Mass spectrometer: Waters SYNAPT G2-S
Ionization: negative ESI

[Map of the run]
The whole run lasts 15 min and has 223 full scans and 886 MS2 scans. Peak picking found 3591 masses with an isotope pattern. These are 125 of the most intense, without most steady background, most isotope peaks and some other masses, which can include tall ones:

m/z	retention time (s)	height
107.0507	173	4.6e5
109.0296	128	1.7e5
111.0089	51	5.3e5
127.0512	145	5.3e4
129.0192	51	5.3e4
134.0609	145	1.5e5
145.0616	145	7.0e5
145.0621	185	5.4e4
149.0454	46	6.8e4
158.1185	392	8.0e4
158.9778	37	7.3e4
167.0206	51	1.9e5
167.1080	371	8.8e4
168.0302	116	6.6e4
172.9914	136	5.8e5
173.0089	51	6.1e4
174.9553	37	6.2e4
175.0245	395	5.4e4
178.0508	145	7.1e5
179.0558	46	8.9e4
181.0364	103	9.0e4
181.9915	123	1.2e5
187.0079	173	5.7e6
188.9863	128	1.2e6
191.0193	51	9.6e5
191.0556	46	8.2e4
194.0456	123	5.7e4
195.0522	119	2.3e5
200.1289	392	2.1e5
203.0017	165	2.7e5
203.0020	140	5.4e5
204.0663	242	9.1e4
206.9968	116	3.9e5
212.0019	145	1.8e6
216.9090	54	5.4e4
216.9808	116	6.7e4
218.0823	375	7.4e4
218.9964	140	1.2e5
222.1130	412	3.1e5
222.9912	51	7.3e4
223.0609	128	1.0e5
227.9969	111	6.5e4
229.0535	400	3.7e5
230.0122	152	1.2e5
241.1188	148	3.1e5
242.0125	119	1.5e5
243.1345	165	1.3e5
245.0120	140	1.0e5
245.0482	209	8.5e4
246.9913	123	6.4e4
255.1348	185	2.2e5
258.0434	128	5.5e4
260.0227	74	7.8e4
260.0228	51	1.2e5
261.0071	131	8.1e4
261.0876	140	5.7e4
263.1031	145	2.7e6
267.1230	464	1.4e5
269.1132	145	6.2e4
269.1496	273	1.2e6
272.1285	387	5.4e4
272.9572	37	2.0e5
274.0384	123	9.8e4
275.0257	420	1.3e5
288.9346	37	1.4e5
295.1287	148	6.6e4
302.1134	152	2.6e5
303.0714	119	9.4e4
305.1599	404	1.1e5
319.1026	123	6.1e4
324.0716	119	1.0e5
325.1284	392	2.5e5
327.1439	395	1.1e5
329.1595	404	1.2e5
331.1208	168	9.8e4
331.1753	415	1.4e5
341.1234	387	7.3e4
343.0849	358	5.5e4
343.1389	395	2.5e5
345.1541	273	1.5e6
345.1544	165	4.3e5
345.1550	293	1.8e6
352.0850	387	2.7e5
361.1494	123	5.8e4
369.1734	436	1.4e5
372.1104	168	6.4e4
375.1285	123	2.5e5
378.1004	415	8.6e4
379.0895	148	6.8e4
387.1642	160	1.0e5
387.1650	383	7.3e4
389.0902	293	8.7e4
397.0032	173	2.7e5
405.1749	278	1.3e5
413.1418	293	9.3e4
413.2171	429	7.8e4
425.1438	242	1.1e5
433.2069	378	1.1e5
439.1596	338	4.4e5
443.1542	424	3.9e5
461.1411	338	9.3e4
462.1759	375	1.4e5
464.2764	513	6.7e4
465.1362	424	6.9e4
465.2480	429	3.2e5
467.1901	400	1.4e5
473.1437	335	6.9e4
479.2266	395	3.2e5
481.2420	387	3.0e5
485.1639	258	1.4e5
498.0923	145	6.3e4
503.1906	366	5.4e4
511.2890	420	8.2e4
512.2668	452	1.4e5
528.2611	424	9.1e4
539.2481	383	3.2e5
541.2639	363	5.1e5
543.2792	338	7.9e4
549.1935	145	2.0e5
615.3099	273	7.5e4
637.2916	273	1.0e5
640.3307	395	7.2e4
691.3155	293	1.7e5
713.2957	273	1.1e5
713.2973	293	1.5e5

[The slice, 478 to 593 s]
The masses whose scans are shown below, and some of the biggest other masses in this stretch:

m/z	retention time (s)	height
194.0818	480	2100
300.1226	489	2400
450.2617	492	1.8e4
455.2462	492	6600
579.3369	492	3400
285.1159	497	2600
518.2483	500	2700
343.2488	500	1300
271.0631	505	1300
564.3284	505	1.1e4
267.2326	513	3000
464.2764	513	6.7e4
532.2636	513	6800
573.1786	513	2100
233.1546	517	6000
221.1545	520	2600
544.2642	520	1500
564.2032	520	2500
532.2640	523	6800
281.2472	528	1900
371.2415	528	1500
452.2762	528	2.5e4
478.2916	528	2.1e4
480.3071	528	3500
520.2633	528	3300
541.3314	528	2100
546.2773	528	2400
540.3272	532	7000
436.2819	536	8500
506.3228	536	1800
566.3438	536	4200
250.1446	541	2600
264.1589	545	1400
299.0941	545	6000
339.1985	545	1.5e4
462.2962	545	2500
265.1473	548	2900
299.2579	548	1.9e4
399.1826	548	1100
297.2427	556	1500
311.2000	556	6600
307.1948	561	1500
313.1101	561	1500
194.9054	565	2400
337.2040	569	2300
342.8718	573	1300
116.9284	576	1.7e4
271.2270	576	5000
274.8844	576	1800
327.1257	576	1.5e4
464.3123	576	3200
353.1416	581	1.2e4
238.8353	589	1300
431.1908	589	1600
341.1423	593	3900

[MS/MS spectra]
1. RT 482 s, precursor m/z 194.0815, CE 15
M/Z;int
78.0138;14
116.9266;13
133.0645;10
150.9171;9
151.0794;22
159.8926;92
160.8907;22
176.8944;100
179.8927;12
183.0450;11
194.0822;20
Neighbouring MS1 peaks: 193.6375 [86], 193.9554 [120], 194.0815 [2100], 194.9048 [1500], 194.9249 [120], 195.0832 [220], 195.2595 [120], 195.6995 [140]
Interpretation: The ion is C10H12NO3-. A better scan would help confirm this. Much of the strong signal is not assigned to this ion.

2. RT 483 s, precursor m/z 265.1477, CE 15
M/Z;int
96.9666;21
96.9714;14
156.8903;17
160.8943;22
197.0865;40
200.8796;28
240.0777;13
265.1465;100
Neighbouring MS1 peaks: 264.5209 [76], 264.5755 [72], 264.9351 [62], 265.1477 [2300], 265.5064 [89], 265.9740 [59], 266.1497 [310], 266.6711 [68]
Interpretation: Best ion formula, uncertain: C12H25O4S-. A better scan would help confirm this.

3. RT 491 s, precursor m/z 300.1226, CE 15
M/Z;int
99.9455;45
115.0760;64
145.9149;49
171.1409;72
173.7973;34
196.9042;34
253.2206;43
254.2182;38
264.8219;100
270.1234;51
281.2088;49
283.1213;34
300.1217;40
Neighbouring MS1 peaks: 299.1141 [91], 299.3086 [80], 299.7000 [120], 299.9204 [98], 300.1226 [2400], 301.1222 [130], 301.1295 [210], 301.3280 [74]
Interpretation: Best ion formula, uncertain: C17H18NO4-. A better scan would help confirm this. Much of the strong signal is not assigned to this ion.

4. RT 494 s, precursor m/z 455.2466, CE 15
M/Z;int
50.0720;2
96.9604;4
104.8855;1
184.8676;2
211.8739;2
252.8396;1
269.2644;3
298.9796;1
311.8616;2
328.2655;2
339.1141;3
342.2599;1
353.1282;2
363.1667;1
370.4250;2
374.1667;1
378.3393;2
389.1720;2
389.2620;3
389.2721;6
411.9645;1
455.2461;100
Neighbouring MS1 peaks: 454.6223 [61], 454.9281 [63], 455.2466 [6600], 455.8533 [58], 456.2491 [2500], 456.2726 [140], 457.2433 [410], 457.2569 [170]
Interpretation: The ion is C24H39O6S-. A better scan would help confirm this.

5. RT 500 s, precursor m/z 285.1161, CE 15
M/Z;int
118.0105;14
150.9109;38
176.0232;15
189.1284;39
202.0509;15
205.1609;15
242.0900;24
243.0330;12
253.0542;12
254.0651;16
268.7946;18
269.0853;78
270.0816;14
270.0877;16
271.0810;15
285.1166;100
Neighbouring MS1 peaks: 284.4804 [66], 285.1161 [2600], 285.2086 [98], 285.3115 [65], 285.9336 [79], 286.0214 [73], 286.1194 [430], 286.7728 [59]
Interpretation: The ion is C14H21O4S-. A better scan would help confirm this.

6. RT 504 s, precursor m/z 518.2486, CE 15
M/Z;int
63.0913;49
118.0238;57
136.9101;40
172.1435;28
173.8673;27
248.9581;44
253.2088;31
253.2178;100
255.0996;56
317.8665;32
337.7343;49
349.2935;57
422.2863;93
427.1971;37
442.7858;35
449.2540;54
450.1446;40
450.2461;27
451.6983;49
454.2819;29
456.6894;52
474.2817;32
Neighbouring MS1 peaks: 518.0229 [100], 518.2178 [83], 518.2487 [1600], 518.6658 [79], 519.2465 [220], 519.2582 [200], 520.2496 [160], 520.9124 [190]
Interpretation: Best ion formula, uncertain: C22H42NNaO9P-. This ion alone may not settle the call.

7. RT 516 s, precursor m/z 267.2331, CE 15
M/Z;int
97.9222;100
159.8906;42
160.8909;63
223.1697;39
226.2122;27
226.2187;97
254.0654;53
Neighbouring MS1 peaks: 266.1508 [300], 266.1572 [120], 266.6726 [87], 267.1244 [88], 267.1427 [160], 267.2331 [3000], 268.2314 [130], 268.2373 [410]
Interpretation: Best ion formula, uncertain: C17H31O2-. Much of the strong signal is not assigned to this ion.

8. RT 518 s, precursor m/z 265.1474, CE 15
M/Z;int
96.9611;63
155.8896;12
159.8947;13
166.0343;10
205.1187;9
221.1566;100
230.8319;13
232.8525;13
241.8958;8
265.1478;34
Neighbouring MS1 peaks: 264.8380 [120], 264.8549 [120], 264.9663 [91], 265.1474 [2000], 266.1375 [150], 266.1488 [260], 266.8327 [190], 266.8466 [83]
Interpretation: Best ion formula, uncertain: C12H25O4S-. Estimated probability 0.70.
Assigned peaks:
  96.9611: HO4S-
  221.1566: C11H25O2S- (loss of CO2)
  265.1478: C12H25O4S- precursor
Possible structures for C12H26O4S [M-H]- (probability):
  Dodecyl sulfate, CCCCCCCCCCCCOS(=O)(=O)O, p=0.29
  something else, p=0.71

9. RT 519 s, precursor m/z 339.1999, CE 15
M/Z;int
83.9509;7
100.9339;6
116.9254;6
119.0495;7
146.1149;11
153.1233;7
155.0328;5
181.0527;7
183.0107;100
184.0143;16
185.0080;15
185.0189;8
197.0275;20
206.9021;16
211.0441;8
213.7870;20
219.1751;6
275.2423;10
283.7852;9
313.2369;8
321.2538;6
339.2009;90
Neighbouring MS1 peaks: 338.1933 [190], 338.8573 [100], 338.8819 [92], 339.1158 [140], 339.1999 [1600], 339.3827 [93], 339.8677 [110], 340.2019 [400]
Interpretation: Likely formula C19H32O3S ([M-H]-, ion C19H31O3S-). Estimated probability 0.84.
Assigned peaks:
  119.0495: C8H7O-
  183.0107: C8H7O3S-
  197.0275: C9H9O3S-
  211.0441: C10H11O3S-
  219.1751: C15H23O-
  339.2009: C19H31O3S- precursor
Possible structures for C19H32O3S [M-H]- (probability):
  4-tridecylbenzenesulfonic acid, CCCCCCCCCCCCCc1ccc(S(=O)(=O)O)cc1, p=0.38
  4-tridecan-3-ylbenzenesulfonic acid, CCCCCCCCCCC(CC)c1ccc(S(=O)(=O)O)cc1, p=0.04
  3-tridecylbenzenesulfonic acid, CCCCCCCCCCCCCc1cccc(S(=O)(=O)O)c1, p=0.03
  something else, p=0.55

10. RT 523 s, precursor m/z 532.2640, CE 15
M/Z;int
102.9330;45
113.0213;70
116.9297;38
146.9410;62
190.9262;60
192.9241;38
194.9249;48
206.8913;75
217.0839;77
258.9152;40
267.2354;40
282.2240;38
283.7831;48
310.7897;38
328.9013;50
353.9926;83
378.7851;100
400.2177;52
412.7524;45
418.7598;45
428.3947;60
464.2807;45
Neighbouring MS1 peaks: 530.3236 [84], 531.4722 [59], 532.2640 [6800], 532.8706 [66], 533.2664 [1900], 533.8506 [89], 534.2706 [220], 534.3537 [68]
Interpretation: Best ion formula, uncertain: C23H44NNaO9P-. This ion alone may not settle the call. Much of the strong signal is not assigned to this ion.

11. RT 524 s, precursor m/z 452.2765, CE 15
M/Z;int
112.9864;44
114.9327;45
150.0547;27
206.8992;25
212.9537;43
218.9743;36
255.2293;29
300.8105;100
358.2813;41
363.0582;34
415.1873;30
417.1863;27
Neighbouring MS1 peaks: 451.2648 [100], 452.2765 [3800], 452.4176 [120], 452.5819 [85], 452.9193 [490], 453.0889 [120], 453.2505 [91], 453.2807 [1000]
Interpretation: The ion is C21H43NO7P-. A better scan would help confirm this. Much of the strong signal is not assigned to this ion.

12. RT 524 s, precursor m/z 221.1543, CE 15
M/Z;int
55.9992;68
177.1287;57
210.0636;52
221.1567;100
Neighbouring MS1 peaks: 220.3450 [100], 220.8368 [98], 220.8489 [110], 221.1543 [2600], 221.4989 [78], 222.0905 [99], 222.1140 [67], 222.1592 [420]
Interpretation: Best ion formula, uncertain: C14H21O2-.

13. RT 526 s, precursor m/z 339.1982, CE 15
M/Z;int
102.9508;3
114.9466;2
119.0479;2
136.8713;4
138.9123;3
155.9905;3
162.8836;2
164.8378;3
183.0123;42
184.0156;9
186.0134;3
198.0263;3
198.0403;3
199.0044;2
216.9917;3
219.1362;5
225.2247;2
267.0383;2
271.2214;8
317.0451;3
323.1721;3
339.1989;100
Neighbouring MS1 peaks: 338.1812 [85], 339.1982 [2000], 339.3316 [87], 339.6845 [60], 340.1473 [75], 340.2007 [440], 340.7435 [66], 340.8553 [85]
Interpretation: Likely formula C19H32O3S ([M-H]-, ion C19H31O3S-). A better scan would help confirm this. Estimated probability 0.85.
Assigned peaks:
  183.0123: C8H7O3S-
  339.1989: C19H31O3S- precursor
Possible structures for C19H32O3S [M-H]- (probability):
  4-tridecylbenzenesulfonic acid, CCCCCCCCCCCCCc1ccc(S(=O)(=O)O)cc1, p=0.29
  4-tridecan-3-ylbenzenesulfonic acid, CCCCCCCCCCC(CC)c1ccc(S(=O)(=O)O)cc1, p=0.03
  3-tridecylbenzenesulfonic acid, CCCCCCCCCCCCCc1cccc(S(=O)(=O)O)c1, p=0.03
  something else, p=0.65

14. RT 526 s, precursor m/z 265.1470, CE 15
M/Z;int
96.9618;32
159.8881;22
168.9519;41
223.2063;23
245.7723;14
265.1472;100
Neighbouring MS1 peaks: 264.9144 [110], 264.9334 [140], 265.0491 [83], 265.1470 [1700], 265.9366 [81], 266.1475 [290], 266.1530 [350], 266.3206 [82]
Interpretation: Best ion formula, uncertain: C12H25O4S-. A better scan would help confirm this.

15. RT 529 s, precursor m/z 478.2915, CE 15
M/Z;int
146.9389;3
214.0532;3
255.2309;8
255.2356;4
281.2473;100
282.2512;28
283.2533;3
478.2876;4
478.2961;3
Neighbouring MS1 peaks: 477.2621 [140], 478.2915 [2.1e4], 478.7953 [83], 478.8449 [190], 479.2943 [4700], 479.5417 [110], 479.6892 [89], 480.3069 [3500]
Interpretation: A weak lead: LPE 18:1, C23H46NO7P, [M-H]-. A better scan would help confirm this. Estimated probability 0.52.
Assigned peaks:
  281.2473: C18H33O2-
  478.2961: C23H45NO7P- precursor

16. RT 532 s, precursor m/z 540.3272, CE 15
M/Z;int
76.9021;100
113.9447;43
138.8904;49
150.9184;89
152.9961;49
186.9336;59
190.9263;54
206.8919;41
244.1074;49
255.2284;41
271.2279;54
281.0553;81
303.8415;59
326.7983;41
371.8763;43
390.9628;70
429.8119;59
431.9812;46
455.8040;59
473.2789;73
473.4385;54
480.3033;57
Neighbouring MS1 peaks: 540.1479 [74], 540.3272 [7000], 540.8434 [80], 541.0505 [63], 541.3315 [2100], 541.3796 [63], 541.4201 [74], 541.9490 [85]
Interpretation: The ion is C25H51NO9P-. A better scan would help confirm this. Much of the strong signal is not assigned to this ion.

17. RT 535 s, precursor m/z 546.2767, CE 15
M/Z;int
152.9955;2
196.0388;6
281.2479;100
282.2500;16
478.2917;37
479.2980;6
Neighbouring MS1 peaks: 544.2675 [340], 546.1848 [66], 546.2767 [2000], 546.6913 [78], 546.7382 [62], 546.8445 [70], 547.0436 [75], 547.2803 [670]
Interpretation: Comes out with scan 15, and together they fit one molecule, C23H46NO7P, as [M-H]- there and [M-H+HCOONa]- here. A weak lead: LPE 18:1, C23H46NO7P, [M-H+HCOONa]-. This ion alone may not settle the call. Estimated probability 0.52.

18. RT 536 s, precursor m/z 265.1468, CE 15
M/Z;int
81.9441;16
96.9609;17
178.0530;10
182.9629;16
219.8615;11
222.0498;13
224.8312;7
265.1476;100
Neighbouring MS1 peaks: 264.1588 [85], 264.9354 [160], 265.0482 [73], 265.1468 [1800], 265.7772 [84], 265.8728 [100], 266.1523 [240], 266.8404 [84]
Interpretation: The ion is C12H25O4S-. A better scan would help confirm this.

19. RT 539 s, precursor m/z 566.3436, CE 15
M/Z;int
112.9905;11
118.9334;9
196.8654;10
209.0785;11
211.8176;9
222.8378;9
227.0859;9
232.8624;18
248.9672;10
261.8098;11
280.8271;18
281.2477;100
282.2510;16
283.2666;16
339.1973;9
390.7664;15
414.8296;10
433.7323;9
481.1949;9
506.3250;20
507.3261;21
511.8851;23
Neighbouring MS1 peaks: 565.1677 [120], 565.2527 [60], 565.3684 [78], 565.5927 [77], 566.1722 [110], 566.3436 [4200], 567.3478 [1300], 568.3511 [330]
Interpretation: Lipid: LPC 18:1 (C26H52NO7P, [M+HCOO]-).
Assigned peaks:
  281.2477: C18H33O2-
  283.2666: C18H35O2-
  339.1973: C15H32O6P-
  506.3250: C25H49NO7P- (loss of C2H4O2)

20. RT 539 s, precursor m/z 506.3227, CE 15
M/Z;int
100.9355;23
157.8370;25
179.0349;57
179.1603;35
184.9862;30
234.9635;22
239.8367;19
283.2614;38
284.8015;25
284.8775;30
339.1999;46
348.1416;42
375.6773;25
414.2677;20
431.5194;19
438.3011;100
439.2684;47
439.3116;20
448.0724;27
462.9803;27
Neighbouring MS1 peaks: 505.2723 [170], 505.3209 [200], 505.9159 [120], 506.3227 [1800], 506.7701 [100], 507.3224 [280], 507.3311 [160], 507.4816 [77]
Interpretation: Elutes with scan 19, whose fragments include this mass, so it may be a piece formed before the scan. From this scan alone: Best ion formula, uncertain: C25H49NO7P-. This ion alone may not settle the call. Much of the strong signal is not assigned to this ion.

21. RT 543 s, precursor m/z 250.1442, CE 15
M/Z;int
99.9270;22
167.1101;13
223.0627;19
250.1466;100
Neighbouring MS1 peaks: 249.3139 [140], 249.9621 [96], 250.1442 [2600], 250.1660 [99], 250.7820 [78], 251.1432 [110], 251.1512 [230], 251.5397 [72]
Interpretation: Best ion formula, uncertain: C14H20NO3-. A better scan would help confirm this.

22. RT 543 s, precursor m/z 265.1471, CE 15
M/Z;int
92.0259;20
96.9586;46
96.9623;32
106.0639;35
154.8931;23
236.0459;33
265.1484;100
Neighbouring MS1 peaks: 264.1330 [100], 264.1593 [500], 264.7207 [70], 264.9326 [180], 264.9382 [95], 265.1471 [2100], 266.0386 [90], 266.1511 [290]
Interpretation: Best ion formula, uncertain: C12H25O4S-. A better scan would help confirm this.

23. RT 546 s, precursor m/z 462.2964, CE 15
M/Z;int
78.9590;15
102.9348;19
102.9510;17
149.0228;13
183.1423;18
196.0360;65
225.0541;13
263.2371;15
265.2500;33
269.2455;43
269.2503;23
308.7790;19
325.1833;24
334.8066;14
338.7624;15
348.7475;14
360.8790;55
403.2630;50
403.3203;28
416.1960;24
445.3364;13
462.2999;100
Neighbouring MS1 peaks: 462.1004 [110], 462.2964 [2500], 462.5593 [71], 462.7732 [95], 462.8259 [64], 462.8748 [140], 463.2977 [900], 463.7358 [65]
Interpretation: The ion is C23H45NO6P-. A better scan would help confirm this.

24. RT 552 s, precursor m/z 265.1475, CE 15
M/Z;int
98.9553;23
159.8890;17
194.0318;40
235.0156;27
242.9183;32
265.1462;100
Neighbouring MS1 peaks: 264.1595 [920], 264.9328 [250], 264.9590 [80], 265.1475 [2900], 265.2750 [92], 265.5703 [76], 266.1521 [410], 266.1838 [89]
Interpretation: Best ion formula, uncertain: C12H25O4S-. A better scan would help confirm this.

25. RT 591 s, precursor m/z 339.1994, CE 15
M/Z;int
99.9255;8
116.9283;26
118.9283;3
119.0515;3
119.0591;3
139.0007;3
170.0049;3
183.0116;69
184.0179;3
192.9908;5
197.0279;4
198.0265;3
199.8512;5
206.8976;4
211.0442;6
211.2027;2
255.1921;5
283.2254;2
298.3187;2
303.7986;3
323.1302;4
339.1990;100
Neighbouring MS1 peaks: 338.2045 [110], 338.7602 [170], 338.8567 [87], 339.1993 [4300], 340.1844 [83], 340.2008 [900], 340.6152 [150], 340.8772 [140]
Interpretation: Likely formula C19H32O3S ([M-H]-, ion C19H31O3S-). Estimated probability 0.90.
Assigned peaks:
  183.0116: C8H7O3S-
  197.0279: C9H9O3S-
  211.0442: C10H11O3S-
  339.1990: C19H31O3S- precursor
Possible structures for C19H32O3S [M-H]- (probability):
  4-tridecylbenzenesulfonic acid, CCCCCCCCCCCCCc1ccc(S(=O)(=O)O)cc1, p=0.38
  3-tridecylbenzenesulfonic acid, CCCCCCCCCCCCCc1cccc(S(=O)(=O)O)c1, p=0.06
  4-tridecan-3-ylbenzenesulfonic acid, CCCCCCCCCCC(CC)c1ccc(S(=O)(=O)O)cc1, p=0.05
  something else, p=0.51

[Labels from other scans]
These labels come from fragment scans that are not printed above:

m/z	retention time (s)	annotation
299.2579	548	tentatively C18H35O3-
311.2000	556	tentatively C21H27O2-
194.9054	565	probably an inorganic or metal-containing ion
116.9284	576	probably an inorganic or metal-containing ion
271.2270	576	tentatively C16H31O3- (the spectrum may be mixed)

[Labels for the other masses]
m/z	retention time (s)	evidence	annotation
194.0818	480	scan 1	probably C10H12NO3- (the spectrum may be mixed)
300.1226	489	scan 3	tentatively C17H18NO4- (the spectrum may be mixed)
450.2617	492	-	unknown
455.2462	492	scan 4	probably C24H39O6S-
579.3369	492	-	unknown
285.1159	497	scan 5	probably C14H21O4S-
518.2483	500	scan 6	tentatively C22H42NNaO9P-
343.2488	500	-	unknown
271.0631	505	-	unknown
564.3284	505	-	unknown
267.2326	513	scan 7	tentatively C17H31O2- (the spectrum may be mixed)
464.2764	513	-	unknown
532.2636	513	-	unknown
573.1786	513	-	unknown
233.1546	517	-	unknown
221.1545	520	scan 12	tentatively C14H21O2-
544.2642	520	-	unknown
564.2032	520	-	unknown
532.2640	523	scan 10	tentatively C23H44NNaO9P- (the spectrum may be mixed)
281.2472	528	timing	probably an in-source fragment of the molecule that gives 478.2916 (tentatively LPE 18:1)
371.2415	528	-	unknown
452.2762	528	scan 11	probably C21H43NO7P- (the spectrum may be mixed)
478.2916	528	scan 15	tentatively LPE 18:1, C23H46NO7P [M-H]-
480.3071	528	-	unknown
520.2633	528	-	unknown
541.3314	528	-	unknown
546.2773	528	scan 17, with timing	probably [M-H+HCOONa]- of the molecule that gives 478.2916 (tentatively LPE 18:1)
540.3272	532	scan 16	probably C25H51NO9P- (the spectrum may be mixed)
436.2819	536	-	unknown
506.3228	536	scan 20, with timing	C25H49NO7P-, probably an in-source fragment of the molecule that gives 566.3438 (LPC 18:1)
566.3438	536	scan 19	LPC 18:1, C26H52NO7P [M+HCOO]-
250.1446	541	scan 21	tentatively C14H20NO3-
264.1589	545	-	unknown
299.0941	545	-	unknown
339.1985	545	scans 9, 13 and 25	probably C19H32O3S [M-H]-
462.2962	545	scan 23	probably C23H45NO6P-
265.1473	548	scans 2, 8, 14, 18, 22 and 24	tentatively C12H25O4S-
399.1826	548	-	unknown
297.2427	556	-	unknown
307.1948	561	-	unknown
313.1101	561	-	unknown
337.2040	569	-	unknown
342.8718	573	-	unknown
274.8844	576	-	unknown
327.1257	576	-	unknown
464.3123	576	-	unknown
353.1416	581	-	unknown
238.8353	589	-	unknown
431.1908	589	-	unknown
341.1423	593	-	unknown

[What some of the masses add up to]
- At 528 s, 3 masses probably come from one molecule, tentatively LPE 18:1 (C23H46NO7P): 478.2916 [M-H]-, 546.2773 [M-H+HCOONa]- and 281.2472 fragment.
- At 536 s, 2 masses probably come from one molecule, LPC 18:1 (C26H52NO7P): 566.3438 [M+HCOO]- and 506.3228 fragment.